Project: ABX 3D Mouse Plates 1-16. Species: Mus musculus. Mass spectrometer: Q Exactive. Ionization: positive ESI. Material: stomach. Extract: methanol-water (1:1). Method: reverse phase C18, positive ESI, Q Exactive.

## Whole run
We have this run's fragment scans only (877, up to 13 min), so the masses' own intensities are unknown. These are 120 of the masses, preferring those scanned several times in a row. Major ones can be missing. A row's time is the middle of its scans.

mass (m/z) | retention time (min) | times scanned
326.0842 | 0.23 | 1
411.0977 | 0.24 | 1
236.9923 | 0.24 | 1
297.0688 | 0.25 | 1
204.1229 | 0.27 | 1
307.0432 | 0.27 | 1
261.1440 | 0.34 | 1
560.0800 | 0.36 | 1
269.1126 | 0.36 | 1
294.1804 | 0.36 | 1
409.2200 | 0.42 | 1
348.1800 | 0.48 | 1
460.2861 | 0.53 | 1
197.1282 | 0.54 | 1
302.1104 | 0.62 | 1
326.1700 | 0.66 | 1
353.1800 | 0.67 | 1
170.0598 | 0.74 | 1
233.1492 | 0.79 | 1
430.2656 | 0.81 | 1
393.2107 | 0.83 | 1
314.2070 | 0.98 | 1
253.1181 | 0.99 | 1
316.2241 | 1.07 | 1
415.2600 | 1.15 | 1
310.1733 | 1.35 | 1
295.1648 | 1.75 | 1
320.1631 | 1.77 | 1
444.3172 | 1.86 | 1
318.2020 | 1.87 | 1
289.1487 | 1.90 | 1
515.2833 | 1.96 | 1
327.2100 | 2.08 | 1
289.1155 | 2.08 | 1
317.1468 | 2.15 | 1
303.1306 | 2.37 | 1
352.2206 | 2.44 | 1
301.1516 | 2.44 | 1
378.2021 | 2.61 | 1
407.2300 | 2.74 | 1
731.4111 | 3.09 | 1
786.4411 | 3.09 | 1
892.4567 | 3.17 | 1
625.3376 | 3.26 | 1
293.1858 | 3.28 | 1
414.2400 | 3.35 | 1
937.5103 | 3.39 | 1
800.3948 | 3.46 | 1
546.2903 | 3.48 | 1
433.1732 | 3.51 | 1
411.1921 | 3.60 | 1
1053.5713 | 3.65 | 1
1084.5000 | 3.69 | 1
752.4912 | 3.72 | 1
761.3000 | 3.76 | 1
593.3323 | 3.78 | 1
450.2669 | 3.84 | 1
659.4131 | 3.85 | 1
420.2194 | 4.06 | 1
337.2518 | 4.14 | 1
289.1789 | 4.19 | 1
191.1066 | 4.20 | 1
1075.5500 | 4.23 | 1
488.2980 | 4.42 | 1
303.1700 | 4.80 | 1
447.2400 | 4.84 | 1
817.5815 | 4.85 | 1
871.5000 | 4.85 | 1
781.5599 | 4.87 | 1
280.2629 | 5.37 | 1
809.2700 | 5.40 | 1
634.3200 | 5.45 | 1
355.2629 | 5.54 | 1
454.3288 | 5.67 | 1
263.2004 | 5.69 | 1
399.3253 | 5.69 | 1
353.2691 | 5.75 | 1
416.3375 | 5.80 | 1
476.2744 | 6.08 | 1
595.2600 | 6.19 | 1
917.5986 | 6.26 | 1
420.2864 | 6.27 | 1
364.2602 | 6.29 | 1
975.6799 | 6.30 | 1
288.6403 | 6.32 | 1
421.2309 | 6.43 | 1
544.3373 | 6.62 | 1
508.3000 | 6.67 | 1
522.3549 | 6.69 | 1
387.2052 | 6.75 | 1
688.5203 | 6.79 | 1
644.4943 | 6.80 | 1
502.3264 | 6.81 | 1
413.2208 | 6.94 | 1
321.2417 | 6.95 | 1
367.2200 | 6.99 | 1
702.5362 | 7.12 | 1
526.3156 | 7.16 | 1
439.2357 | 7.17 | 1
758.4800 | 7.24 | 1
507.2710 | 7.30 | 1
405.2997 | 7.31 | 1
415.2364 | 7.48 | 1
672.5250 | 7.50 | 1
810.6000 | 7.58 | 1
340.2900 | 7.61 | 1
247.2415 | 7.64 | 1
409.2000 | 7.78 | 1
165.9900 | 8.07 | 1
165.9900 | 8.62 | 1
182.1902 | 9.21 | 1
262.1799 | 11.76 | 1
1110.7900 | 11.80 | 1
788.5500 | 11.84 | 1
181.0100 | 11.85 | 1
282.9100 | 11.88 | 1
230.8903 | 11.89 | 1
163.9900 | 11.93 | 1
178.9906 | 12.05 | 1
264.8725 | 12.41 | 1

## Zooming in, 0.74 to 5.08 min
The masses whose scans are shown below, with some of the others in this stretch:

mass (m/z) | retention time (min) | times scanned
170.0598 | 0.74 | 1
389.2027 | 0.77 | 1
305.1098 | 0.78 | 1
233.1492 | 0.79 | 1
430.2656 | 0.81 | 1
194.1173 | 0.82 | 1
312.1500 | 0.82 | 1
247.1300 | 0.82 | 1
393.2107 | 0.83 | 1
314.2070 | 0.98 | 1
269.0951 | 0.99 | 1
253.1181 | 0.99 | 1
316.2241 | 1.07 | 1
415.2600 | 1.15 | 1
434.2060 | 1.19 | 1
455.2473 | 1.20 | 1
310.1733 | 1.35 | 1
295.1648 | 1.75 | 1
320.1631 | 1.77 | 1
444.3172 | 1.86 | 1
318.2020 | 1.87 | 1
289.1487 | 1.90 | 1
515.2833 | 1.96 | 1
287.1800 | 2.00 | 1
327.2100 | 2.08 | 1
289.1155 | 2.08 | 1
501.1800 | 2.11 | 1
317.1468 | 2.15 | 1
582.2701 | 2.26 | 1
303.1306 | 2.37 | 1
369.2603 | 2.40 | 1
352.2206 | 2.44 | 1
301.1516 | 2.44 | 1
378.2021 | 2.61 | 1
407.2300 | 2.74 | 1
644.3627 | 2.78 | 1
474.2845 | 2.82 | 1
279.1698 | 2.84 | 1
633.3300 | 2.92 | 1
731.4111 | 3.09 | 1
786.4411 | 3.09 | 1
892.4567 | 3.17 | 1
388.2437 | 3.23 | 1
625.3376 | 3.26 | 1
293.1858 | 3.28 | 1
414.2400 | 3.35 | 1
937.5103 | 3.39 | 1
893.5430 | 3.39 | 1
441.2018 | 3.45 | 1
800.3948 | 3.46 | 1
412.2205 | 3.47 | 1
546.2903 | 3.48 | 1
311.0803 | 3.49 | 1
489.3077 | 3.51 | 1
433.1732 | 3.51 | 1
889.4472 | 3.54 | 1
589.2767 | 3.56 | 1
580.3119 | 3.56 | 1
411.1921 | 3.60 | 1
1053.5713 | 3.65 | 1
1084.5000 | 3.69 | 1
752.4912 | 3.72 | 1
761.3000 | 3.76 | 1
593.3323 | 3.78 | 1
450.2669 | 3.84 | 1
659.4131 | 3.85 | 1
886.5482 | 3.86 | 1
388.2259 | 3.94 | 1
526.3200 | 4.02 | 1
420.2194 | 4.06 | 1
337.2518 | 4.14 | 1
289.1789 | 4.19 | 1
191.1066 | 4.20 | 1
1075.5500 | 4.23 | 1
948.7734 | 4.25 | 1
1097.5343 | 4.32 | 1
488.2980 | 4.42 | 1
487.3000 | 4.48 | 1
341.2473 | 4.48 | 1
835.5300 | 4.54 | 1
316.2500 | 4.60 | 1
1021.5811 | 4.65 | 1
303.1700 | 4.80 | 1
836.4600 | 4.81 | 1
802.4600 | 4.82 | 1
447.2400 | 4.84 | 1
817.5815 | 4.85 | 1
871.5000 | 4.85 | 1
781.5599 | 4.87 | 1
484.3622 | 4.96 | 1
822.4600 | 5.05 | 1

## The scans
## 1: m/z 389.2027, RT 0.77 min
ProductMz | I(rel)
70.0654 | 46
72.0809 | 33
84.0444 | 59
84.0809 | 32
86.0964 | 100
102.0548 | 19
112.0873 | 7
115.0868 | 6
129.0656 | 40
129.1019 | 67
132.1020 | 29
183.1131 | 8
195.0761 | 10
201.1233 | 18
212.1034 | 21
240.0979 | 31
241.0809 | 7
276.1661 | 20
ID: Likely formula C16H28N4O7 ([M+H]+, ion C16H29N4O7+).
Candidates for C16H28N4O7 [M+H]+, with the chance of each: Gln-Glu-Ile, CCC(C)C(NC(=O)C(CCC(=O)O)NC(=O)C(N)CCC(N)=O)C(=O)O, p=7% | Gln-Glu-Leu, CC(C)CC(NC(=O)C(CCC(=O)O)NC(=O)C(N)CCC(N)=O)C(=O)O, p=6% | Glu-Gln-Leu, CC(C)CC(NC(=O)C(CCC(N)=O)NC(=O)C(N)CCC(=O)O)C(=O)O, p=3% | something else, p=84%
Peak assignments: 240.0979 C10H14N3O4+ (C6H15NO3 lost) | 212.1034 C9H14N3O3+ (C7H15NO4 lost) | 201.1233 C9H17N2O3+ (C7H12N2O4 lost) | 195.0761 C9H11N2O3+ (C7H18N2O4 lost) | 183.1131 C9H15N2O2+ | 132.1020 C6H14NO2+ | 129.1019 C6H13N2O+ | 129.0656 C5H9N2O2+ | 115.0868 C5H11N2O+ | 112.0873 C5H10N3+ | 102.0548 C4H8NO2+ | 86.0964 C5H12N+ | 84.0809 C5H10N+ | 84.0444 C4H6NO+ | 72.0809 C4H10N+ | 70.0654 C4H8N+

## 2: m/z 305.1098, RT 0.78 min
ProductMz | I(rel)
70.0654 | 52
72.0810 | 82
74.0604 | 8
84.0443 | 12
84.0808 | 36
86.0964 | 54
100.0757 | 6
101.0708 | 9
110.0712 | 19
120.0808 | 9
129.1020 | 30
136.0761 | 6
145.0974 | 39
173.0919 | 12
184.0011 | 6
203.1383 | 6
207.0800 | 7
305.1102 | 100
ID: Likely formula C13H18N2O5 ([M+Na]+, ion C13H18N2NaO5+). Likely class: Carboxylic acids and derivatives.
Peak assignments: 305.1102 precursor | 173.0919 C7H13N2O3+ (C6H5NaO2 lost) | 145.0974 C6H13N2O2+ (C7H5NaO3 lost) | 136.0761 C8H10NO+ (C5H8NNaO4 lost) | 129.1020 C6H13N2O+ (C7H5NaO4 lost) | 120.0808 C8H10N+ (C5H8NNaO5 lost) | 101.0708 C4H9N2O+ | 100.0757 C5H10NO+ | 86.0964 C5H12N+ | 84.0808 C5H10N+ | 84.0443 C4H6NO+ | 74.0604 C3H8NO+ | 72.0810 C4H10N+ | 70.0654 C4H8N+

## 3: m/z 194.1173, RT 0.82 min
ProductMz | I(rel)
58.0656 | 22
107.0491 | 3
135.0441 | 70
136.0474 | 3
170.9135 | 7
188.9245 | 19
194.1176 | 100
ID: Tentatively (4-carboxyphenyl)methyl-trimethylazanium, C[N+](C)(C)Cc1ccc(C(=O)O)cc1 or a related isomer (C11H16NO2, [M]+).
Candidates for C11H16NO2 [M]+, with the chance of each: (4-carboxyphenyl)methyl-trimethylazanium, C[N+](C)(C)Cc1ccc(C(=O)O)cc1, p=43% | (3-carboxyphenyl)methyl-trimethylazanium, C[N+](C)(C)Cc1cccc(C(=O)O)c1, p=3% | something else, p=54%
Peak assignments: 194.1176 precursor | 135.0441 C8H7O2+ (C3H9N lost) | 107.0491 C7H7O+ (C4H9NO lost) | 58.0656 C3H8N+ (C8H8O2 lost)

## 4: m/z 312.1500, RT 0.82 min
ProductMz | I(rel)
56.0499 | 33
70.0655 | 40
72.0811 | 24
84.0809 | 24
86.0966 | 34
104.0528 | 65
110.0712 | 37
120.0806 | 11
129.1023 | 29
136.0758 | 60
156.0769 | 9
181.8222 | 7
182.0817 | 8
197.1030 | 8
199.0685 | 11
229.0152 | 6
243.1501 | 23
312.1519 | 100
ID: Fragments with one fitting formula: 156.0769 C6H10N3O2+, 129.1023 C6H13N2O+, 120.0806 C8H10N+, 110.0712 C5H8N3+, 86.0966 C5H12N+, 84.0809 C5H10N+, 72.0811 C4H10N+, 70.0655 C4H8N+, 56.0499 C3H6N+.

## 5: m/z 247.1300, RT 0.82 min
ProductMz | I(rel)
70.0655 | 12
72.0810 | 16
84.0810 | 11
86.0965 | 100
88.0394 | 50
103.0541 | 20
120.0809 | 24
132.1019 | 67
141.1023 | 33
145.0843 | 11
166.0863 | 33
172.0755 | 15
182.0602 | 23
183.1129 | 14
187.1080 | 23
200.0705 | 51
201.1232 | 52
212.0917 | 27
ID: Neutral losses: C2H4O2 to 187.1080. Fragments with one fitting formula: 141.1023 C7H13N2O+, 132.1019 C6H14NO2+, 88.0394 C3H6NO2+, 86.0965 C5H12N+, 84.0810 C5H10N+, 72.0810 C4H10N+, 70.0655 C4H8N+.

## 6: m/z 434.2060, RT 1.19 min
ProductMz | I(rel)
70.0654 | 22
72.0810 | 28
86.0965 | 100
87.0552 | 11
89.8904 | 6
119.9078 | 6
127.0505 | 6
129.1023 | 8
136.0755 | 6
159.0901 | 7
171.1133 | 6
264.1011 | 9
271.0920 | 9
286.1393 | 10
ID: Likely formula C17H31N5O6S ([M+H]+, ion C17H32N5O6S+). Likely class: Polypeptides.
Candidates for C17H31N5O6S [M+H]+, with the chance of each: CSCCC(NC(=O)C(CC(N)=O)NC(=O)CNC(=O)C(N)CC(C)C)C(=O)O (in silico), p=8% | CCC(C)C(N)C(=O)NCC(=O)NC(CC(N)=O)C(=O)NC(CCSC)C(=O)O (in silico), p=3% | something else, p=89%
Peak assignments: 286.1393 C12H20N3O5+ (C5H12N2OS lost) | 271.0920 C11H15N2O6+ (C6H17N3S lost) | 264.1011 C9H18N3O4S+ (C8H14N2O2 lost) | 171.1133 C8H15N2O2+ | 136.0755 C8H10NO+ | 129.1023 C6H13N2O+ | 127.0505 C5H7N2O2+ | 87.0552 C3H7N2O+ | 86.0965 C5H12N+ | 72.0810 C4H10N+ | 70.0654 C4H8N+

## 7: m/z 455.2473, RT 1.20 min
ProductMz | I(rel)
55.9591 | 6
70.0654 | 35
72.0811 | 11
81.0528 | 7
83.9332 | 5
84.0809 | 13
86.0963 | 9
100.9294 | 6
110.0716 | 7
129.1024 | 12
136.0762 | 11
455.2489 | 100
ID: Likely formula C19H36N4O7 ([M+Na]+, ion C19H36N4NaO7+). This ion alone may not settle the call.
Peak assignments: 455.2489 precursor | 136.0762 C8H10NO+ | 129.1024 C6H13N2O+ | 110.0716 C5H8N3+ | 86.0963 C5H12N+ | 84.0809 C5H10N+ | 72.0811 C4H10N+ | 70.0654 C4H8N+

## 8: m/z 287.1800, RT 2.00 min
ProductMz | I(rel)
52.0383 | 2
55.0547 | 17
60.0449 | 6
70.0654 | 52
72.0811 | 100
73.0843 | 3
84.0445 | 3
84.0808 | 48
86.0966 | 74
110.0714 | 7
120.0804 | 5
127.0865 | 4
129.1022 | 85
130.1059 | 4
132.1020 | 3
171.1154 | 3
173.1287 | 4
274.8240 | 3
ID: Fragments with one fitting formula: 129.1022 C6H13N2O+, 86.0966 C5H12N+, 84.0808 C5H10N+, 72.0811 C4H10N+, 70.0654 C4H8N+, 60.0449 C2H6NO+, 55.0547 C4H7+.

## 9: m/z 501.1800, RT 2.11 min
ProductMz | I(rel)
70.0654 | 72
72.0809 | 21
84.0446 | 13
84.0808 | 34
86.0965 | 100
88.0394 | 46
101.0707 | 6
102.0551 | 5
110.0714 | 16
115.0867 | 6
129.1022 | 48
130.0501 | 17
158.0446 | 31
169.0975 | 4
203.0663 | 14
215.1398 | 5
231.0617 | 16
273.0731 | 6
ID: Ranked ion formulas (unconfirmed): C18H30N4NaO11+ 0.18. Fragments with one fitting formula: 158.0446 C6H8NO4+, 130.0501 C5H8NO3+, 129.1022 C6H13N2O+, 115.0867 C5H11N2O+, 110.0714 C5H8N3+, 102.0551 C4H8NO2+, 101.0707 C4H9N2O+, 88.0394 C3H6NO2+, 86.0965 C5H12N+, 84.0808 C5H10N+, 84.0446 C4H6NO+, 72.0809 C4H10N+, 70.0654 C4H8N+.

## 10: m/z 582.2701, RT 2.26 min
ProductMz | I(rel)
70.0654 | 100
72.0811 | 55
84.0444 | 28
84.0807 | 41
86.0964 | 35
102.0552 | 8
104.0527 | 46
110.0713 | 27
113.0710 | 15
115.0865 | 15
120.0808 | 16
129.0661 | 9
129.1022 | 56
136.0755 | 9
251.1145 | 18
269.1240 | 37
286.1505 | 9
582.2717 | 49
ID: Likely formula C25H39N7O7S ([M+H]+, ion C25H40N7O7S+).
Candidates for C25H39N7O7S [M+H]+, with the chance of each: CSCCC(NC(=O)C(CCCNC(=N)N)NC(=O)C(N)CCC(=O)O)C(=O)NC(Cc1ccccc1)C(=O)O (in silico), p=23% | something else, p=77%
Peak assignments: 582.2717 precursor | 286.1505 C11H20N5O4+ | 269.1240 C11H17N4O4+ | 251.1145 C11H15N4O3+ | 136.0755 C8H10NO+ | 129.1022 C6H13N2O+ | 129.0661 C5H9N2O2+ | 120.0808 C8H10N+ | 115.0865 C5H11N2O+ | 113.0710 C5H9N2O+ | 110.0713 C5H8N3+ | 104.0527 C4H10NS+ | 102.0552 C4H8NO2+ | 86.0964 C5H12N+ | 84.0807 C5H10N+ | 84.0444 C4H6NO+ | 72.0811 C4H10N+ | 70.0654 C4H8N+

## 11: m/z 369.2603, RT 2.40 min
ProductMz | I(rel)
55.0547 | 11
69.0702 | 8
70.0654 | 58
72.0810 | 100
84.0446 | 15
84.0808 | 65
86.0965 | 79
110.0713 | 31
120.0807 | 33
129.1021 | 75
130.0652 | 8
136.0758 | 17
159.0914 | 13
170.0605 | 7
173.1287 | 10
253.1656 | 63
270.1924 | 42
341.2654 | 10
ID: Ranked ion formulas (unconfirmed): C17H33N6O3+ 0.31. Fragments with one fitting formula: 159.0914 C10H11N2+, 136.0758 C8H10NO+, 130.0652 C9H8N+, 129.1021 C6H13N2O+, 120.0807 C8H10N+, 110.0713 C5H8N3+, 86.0965 C5H12N+, 84.0808 C5H10N+, 84.0446 C4H6NO+, 72.0810 C4H10N+, 70.0654 C4H8N+, 69.0702 C5H9+, 55.0547 C4H7+.

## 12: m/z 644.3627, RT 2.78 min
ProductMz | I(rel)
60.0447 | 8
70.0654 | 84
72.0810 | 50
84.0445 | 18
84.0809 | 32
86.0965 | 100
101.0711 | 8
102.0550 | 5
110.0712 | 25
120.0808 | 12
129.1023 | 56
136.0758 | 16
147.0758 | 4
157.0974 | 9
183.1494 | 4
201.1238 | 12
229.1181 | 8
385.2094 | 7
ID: Likely formula C28H49N7O10 ([M+H]+, ion C28H50N7O10+).
Peak assignments: 229.1181 C10H17N2O4+ | 201.1238 C9H17N2O3+ | 183.1494 C10H19N2O+ | 157.0974 C7H13N2O2+ | 147.0758 C5H11N2O3+ | 136.0758 C8H10NO+ | 129.1023 C6H13N2O+ | 120.0808 C8H10N+ | 110.0712 C5H8N3+ | 102.0550 C4H8NO2+ | 101.0711 C4H9N2O+ | 86.0965 C5H12N+ | 84.0809 C5H10N+ | 84.0445 C4H6NO+ | 72.0810 C4H10N+ | 70.0654 C4H8N+ | 60.0447 C2H6NO+

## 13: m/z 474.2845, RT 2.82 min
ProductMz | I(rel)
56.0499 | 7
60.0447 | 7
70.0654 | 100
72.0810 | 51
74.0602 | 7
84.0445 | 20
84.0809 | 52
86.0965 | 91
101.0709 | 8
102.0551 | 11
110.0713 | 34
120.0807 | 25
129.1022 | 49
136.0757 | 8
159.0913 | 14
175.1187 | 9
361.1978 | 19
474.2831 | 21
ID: Fragments with one fitting formula: 159.0913 C10H11N2+, 136.0757 C8H10NO+, 129.1022 C6H13N2O+, 120.0807 C8H10N+, 110.0713 C5H8N3+, 102.0551 C4H8NO2+, 101.0709 C4H9N2O+, 86.0965 C5H12N+, 84.0809 C5H10N+, 84.0445 C4H6NO+, 74.0602 C3H8NO+, 72.0810 C4H10N+, 70.0654 C4H8N+, 60.0447 C2H6NO+, 56.0499 C3H6N+.

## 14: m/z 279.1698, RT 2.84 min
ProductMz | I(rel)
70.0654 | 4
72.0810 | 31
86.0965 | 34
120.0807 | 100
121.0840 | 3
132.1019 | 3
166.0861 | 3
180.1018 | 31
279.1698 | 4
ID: Likely formula C15H22N2O3 ([M+H]+, ion C15H23N2O3+). Likely class: Carboxylic acids and derivatives.
Peak assignments: 279.1698 precursor | 180.1018 C10H14NO2+ (C5H9NO lost) | 120.0807 C8H10N+ (C7H13NO3 lost) | 86.0965 C5H12N+ (C10H11NO3 lost) | 72.0810 C4H10N+

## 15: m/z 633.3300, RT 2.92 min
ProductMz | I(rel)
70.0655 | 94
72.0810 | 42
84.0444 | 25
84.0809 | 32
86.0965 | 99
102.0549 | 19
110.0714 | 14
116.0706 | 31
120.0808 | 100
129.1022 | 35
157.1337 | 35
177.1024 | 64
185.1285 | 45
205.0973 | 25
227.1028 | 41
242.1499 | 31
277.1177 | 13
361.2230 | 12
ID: Composition C27H46N8NaO8+; not identified further. This ion alone may not settle the call.
Peak assignments: 242.1499 C11H20N3O3+ | 227.1028 C10H15N2O4+ | 205.0973 C11H13N2O2+ | 185.1285 C9H17N2O2+ | 177.1024 C10H13N2O+ | 157.1337 C8H17N2O+ | 129.1022 C6H13N2O+ | 120.0808 C8H10N+ | 116.0706 C5H10NO2+ | 110.0714 C5H8N3+ | 102.0549 C4H8NO2+ | 86.0965 C5H12N+ | 84.0809 C5H10N+ | 84.0444 C4H6NO+ | 72.0810 C4H10N+ | 70.0655 C4H8N+

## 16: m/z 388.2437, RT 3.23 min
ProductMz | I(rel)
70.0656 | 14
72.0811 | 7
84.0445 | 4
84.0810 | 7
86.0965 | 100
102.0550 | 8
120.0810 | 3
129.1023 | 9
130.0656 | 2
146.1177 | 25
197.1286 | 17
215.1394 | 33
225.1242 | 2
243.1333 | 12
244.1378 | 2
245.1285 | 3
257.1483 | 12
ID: Likely formula C18H33N3O6 ([M+H]+, ion C18H34N3O6+).
Peak assignments: 243.1333 C11H19N2O4+ (C7H15NO2 lost) | 215.1394 C10H19N2O3+ (C8H15NO3 lost) | 197.1286 C10H17N2O2+ (C8H17NO4 lost) | 146.1177 C7H16NO2+ | 129.1023 C6H13N2O+ | 102.0550 C4H8NO2+ | 86.0965 C5H12N+ | 84.0810 C5H10N+ | 72.0811 C4H10N+ | 70.0656 C4H8N+

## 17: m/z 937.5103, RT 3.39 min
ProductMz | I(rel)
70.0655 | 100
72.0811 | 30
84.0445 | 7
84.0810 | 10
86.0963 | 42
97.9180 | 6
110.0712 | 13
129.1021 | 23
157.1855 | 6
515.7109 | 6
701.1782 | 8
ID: Fragments with one fitting formula: 129.1021 C6H13N2O+, 110.0712 C5H8N3+, 86.0963 C5H12N+, 84.0810 C5H10N+, 84.0445 C4H6NO+, 72.0811 C4H10N+, 70.0655 C4H8N+.

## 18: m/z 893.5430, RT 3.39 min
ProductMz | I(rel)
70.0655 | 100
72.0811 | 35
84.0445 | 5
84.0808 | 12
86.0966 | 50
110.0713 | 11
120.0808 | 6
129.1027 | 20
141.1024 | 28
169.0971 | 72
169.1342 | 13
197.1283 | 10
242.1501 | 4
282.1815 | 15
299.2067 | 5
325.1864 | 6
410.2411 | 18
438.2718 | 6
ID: Fragments with one fitting formula: 169.0971 C8H13N2O2+, 141.1024 C7H13N2O+, 129.1027 C6H13N2O+, 120.0808 C8H10N+, 110.0713 C5H8N3+, 86.0966 C5H12N+, 84.0808 C5H10N+, 84.0445 C4H6NO+, 72.0811 C4H10N+, 70.0655 C4H8N+.

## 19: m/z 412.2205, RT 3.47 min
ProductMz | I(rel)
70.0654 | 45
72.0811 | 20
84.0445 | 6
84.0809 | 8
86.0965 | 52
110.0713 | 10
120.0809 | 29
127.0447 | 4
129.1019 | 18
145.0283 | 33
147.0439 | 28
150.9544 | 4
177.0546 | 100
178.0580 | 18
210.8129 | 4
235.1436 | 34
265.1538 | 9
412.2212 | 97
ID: Likely formula C21H31N3O4 ([M+Na]+, ion C21H31N3NaO4+). This ion alone may not settle the call.
Peak assignments: 412.2212 precursor | 265.1538 C14H21N2O3+ (C7H10NNaO lost) | 235.1436 C13H19N2O2+ (C8H12NNaO2 lost) | 177.0546 C10H9O3+ | 147.0439 C9H7O2+ | 145.0283 C9H5O2+ | 129.1019 C6H13N2O+ | 120.0809 C8H10N+ | 110.0713 C5H8N3+ | 86.0965 C5H12N+ | 84.0809 C5H10N+ | 84.0445 C4H6NO+ | 72.0811 C4H10N+ | 70.0654 C4H8N+

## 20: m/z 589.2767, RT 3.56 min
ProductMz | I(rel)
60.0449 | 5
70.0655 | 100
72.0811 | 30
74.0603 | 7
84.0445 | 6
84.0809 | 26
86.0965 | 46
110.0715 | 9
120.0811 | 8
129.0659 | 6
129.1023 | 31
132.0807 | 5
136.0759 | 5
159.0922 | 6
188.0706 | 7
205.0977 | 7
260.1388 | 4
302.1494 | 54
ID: Tentative composition C31H37N6O6+.
Candidates for C31H36N6O6 [M+H]+, with the chance of each: CC(O)C(N)C(=O)NC(Cc1c[nH]c2ccccc12)C(=O)N1CCCC1C(=O)NC(Cc1c[nH]c2ccccc12)C(=O)O (in silico), p=11% | something else, p=89%
Peak assignments: 302.1494 C16H20N3O3+ | 260.1388 C14H18N3O2+ | 205.0977 C11H13N2O2+ | 188.0706 C11H10NO2+ | 159.0922 C10H11N2+ | 136.0759 C8H10NO+ | 132.0807 C9H10N+ | 129.1023 C6H13N2O+ | 129.0659 C5H9N2O2+ | 120.0811 C8H10N+ | 110.0715 C5H8N3+ | 86.0965 C5H12N+ | 84.0809 C5H10N+ | 84.0445 C4H6NO+ | 74.0603 C3H8NO+ | 72.0811 C4H10N+ | 70.0655 C4H8N+ | 60.0449 C2H6NO+

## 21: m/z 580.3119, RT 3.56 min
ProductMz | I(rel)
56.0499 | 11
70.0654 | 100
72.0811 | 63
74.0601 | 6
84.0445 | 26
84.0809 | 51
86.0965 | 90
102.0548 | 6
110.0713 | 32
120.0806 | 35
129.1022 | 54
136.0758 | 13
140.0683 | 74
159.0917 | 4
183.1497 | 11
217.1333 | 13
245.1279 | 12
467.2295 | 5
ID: Fragments with one fitting formula: 136.0758 C8H10NO+, 129.1022 C6H13N2O+, 120.0806 C8H10N+, 110.0713 C5H8N3+, 102.0548 C4H8NO2+, 86.0965 C5H12N+, 84.0809 C5H10N+, 84.0445 C4H6NO+, 74.0601 C3H8NO+, 72.0811 C4H10N+, 70.0654 C4H8N+, 56.0499 C3H6N+.

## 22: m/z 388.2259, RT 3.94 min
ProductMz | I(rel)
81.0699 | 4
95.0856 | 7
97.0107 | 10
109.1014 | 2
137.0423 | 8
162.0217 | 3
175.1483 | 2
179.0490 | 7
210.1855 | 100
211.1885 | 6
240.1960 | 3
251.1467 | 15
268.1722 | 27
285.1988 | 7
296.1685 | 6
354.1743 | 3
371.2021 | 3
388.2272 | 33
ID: Formula only (level 4): C18H33N3O4S, [M+H]+.
Peak assignments: 388.2272 precursor | 296.1685 C16H26NO2S+ (C2H8N2O2 lost) | 285.1988 C15H29N2OS+ (C3H5NO3 lost) | 268.1722 C15H26NOS+ (C3H8N2O3 lost) | 251.1467 C15H23OS+ (C3H11N3O3 lost) | 210.1855 C13H24NO+ (C5H10N2O3S lost) | 137.0423 C8H9S+ | 97.0107 C5H5S+ | 95.0856 C7H11+

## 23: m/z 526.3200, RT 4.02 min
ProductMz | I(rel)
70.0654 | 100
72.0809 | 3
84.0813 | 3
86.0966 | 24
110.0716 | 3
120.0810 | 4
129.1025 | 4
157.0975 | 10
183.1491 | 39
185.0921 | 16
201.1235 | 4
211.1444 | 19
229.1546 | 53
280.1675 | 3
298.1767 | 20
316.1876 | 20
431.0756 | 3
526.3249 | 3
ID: Fragments with one fitting formula: 157.0975 C7H13N2O2+, 86.0966 C5H12N+, 70.0654 C4H8N+.

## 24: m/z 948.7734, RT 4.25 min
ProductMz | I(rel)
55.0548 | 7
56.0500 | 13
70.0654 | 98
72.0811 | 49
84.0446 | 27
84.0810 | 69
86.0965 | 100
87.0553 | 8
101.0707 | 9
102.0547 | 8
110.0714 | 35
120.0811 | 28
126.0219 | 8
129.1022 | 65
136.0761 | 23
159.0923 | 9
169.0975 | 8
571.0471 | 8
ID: Fragments with one fitting formula: 169.0975 C8H13N2O2+, 136.0761 C8H10NO+, 129.1022 C6H13N2O+, 120.0811 C8H10N+, 110.0714 C5H8N3+, 102.0547 C4H8NO2+, 101.0707 C4H9N2O+, 87.0553 C3H7N2O+, 86.0965 C5H12N+, 84.0810 C5H10N+, 84.0446 C4H6NO+, 72.0811 C4H10N+, 70.0654 C4H8N+, 56.0500 C3H6N+, 55.0548 C4H7+.

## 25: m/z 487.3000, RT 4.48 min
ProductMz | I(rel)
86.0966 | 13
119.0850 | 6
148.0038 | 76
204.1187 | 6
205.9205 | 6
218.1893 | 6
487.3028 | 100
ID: Fragments with one fitting formula: 119.0850 C9H11+, 86.0966 C5H12N+.

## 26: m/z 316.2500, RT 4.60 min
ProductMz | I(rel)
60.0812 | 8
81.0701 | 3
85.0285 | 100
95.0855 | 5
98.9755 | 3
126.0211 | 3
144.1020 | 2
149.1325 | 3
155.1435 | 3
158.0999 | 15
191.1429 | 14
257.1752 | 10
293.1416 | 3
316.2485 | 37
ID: Fragments with one fitting formula: 95.0855 C7H11+, 85.0285 C4H5O2+, 60.0812 C3H10N+.

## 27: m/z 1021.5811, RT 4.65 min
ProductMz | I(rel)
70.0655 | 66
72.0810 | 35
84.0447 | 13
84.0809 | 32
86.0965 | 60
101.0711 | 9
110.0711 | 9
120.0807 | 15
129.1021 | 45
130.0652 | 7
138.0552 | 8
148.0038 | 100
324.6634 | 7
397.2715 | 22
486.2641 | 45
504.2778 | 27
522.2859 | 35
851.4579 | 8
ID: Composition C52H90N2NaO12S2+; not identified further.
Peak assignments: 851.4579 C49H71O8S2+ | 138.0552 C7H8NO2+ | 130.0652 C9H8N+ | 129.1021 C6H13N2O+ | 120.0807 C8H10N+ | 101.0711 C4H9N2O+ | 86.0965 C5H12N+ | 84.0809 C5H10N+ | 84.0447 C4H6NO+ | 72.0810 C4H10N+ | 70.0655 C4H8N+

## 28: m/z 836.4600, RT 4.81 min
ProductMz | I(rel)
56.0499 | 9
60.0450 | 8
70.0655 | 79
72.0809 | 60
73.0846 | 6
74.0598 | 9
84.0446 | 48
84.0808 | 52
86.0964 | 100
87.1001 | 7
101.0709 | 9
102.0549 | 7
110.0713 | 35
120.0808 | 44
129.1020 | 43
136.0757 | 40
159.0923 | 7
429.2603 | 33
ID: Fragments with one fitting formula: 136.0757 C8H10NO+, 129.1020 C6H13N2O+, 120.0808 C8H10N+, 110.0713 C5H8N3+, 102.0549 C4H8NO2+, 101.0709 C4H9N2O+, 86.0964 C5H12N+, 84.0808 C5H10N+, 84.0446 C4H6NO+, 74.0598 C3H8NO+, 72.0809 C4H10N+, 70.0655 C4H8N+, 56.0499 C3H6N+.

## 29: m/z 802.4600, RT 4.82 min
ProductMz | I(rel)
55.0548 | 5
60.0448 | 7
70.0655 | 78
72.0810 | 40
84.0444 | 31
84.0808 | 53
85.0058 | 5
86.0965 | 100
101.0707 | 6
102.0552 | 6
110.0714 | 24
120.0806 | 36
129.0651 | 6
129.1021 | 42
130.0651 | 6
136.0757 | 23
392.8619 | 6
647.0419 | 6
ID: Fragments with one fitting formula: 136.0757 C8H10NO+, 130.0651 C9H8N+, 129.1021 C6H13N2O+, 120.0806 C8H10N+, 110.0714 C5H8N3+, 102.0552 C4H8NO2+, 101.0707 C4H9N2O+, 86.0965 C5H12N+, 84.0808 C5H10N+, 84.0444 C4H6NO+, 72.0810 C4H10N+, 70.0655 C4H8N+, 60.0448 C2H6NO+.

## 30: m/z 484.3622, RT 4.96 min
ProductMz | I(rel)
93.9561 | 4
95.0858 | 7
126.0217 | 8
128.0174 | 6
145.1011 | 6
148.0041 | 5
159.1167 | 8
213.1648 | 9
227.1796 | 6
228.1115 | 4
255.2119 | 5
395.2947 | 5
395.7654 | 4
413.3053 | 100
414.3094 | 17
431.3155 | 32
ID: Likely formula C27H46O6 ([M+NH4]+, ion C27H50NO6+).
Candidates for C27H46O6 [M+NH4]+, with the chance of each: CC(CCC(O)C(C)C(=O)O)C1CCC2C3C(O)CC4CC(O)CCC4(C)C3CC(O)C12C, p=24% | CC(CCCC(CO)C(=O)O)C1CCC2C3C(O)CC4CC(O)CCC4(C)C3CC(O)C12C, p=13% | CC(CC(O)CC(C)C1CCC2C3C(O)CC4CC(O)CCC4(C)C3CC(O)C12C)C(=O)O, p=4% | CC(CCCC(C)C1CCC2C3C(O)CC4CC(O)C(O)CC4(C)C3CC(O)C12C)C(=O)O, p=3% | something else, p=56%
Peak assignments: 431.3155 C27H43O4+ (2 H2O + NH3 lost) | 413.3053 C27H41O3+ | 395.2947 C27H39O2+ | 227.1796 C17H23+ | 159.1167 C12H15+ | 145.1011 C11H13+ | 95.0858 C7H11+

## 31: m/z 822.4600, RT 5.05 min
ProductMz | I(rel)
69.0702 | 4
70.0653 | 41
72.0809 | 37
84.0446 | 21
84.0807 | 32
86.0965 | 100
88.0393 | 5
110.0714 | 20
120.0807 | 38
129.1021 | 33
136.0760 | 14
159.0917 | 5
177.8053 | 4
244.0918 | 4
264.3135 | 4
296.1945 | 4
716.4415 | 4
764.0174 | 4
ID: Fragments with one fitting formula: 159.0917 C10H11N2+, 136.0760 C8H10NO+, 129.1021 C6H13N2O+, 120.0807 C8H10N+, 110.0714 C5H8N3+, 88.0393 C3H6NO2+, 86.0965 C5H12N+, 84.0807 C5H10N+, 84.0446 C4H6NO+, 72.0809 C4H10N+, 70.0653 C4H8N+.

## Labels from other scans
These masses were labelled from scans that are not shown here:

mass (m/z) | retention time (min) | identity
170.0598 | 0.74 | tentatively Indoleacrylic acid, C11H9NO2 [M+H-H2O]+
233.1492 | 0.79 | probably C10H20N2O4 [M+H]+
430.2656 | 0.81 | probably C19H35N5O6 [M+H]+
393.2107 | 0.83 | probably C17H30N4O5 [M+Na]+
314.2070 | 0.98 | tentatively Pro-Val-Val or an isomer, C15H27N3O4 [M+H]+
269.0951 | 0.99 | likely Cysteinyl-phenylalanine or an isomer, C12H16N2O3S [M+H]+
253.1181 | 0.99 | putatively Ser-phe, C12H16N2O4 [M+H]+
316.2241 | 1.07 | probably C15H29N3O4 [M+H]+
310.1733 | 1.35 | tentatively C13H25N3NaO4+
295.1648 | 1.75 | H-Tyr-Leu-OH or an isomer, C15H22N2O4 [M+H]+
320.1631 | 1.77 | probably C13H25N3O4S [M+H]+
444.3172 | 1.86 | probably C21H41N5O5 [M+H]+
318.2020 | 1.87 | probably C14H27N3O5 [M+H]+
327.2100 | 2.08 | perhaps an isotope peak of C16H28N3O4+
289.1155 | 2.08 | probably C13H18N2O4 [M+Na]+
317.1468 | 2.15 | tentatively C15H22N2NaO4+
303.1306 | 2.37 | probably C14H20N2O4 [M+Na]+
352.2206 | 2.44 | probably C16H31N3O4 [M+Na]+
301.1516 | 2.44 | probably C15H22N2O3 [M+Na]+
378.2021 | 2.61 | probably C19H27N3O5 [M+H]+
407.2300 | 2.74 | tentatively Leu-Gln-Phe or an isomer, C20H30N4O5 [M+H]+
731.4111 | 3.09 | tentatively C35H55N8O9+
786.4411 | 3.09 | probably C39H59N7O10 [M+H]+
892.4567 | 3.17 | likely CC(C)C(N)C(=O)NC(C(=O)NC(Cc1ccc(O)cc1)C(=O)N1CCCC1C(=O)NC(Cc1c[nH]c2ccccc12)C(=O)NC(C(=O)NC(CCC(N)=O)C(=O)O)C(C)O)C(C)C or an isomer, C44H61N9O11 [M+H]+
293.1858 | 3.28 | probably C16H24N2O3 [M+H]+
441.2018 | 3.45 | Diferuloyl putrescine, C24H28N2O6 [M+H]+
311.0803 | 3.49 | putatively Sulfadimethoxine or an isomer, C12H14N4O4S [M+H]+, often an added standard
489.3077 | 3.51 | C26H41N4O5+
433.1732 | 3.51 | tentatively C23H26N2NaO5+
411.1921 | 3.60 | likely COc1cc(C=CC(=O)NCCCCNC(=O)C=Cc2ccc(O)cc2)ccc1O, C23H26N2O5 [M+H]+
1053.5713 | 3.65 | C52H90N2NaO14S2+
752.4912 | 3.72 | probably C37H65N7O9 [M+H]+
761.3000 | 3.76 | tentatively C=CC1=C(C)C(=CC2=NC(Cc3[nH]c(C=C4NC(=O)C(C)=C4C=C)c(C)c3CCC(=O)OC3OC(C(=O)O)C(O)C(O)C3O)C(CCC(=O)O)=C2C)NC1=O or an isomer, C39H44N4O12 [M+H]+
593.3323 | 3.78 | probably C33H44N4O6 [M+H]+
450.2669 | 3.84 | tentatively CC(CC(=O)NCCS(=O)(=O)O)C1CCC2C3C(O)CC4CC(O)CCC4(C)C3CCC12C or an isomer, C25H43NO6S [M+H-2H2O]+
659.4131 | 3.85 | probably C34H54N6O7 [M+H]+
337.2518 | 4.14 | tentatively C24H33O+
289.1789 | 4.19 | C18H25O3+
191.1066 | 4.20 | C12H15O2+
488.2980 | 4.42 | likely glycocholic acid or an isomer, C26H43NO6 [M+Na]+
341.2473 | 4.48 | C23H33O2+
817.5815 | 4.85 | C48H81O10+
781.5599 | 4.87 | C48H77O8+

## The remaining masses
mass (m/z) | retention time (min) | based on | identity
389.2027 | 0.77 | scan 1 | probably C16H28N4O7 [M+H]+
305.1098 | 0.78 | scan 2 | probably C13H18N2O5 [M+Na]+
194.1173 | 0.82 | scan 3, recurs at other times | tentatively (4-carboxyphenyl)methyl-trimethylazanium or an isomer, C11H16NO2 [M]+, usually a lab contaminant (perhaps background, or a peak's tail)
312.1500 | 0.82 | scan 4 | unknown
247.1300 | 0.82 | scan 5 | unknown
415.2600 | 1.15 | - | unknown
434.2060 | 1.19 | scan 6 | probably C17H31N5O6S [M+H]+
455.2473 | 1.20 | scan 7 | probably C19H36N4O7 [M+Na]+
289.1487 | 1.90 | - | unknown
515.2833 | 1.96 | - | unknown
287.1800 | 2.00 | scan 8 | unknown
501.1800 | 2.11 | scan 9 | unknown
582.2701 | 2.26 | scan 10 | probably C25H39N7O7S [M+H]+
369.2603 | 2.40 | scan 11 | unknown
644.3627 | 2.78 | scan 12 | probably C28H49N7O10 [M+H]+
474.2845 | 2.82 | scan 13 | unknown
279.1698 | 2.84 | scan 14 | probably C15H22N2O3 [M+H]+
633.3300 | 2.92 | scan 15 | probably C27H46N8NaO8+
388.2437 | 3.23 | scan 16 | probably C18H33N3O6 [M+H]+
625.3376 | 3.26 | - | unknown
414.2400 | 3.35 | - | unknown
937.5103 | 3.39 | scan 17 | unknown
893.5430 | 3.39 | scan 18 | unknown
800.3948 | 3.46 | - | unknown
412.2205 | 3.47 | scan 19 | probably C21H31N3O4 [M+Na]+
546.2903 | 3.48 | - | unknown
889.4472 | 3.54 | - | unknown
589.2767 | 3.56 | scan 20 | tentatively C31H37N6O6+
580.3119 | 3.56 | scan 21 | unknown
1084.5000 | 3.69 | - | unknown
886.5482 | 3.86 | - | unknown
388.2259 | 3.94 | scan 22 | probably C18H33N3O4S [M+H]+
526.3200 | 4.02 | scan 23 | unknown
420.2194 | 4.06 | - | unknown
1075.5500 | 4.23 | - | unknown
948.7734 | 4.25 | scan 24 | unknown
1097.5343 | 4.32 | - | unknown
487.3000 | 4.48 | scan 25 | unknown
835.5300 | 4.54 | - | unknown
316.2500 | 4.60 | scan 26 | unknown
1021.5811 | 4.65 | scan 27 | C52H90N2NaO12S2+
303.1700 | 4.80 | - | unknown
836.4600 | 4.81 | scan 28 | unknown
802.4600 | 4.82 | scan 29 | unknown
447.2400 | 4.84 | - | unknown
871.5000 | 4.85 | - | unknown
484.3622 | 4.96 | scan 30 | probably C27H46O6 [M+NH4]+
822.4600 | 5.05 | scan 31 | unknown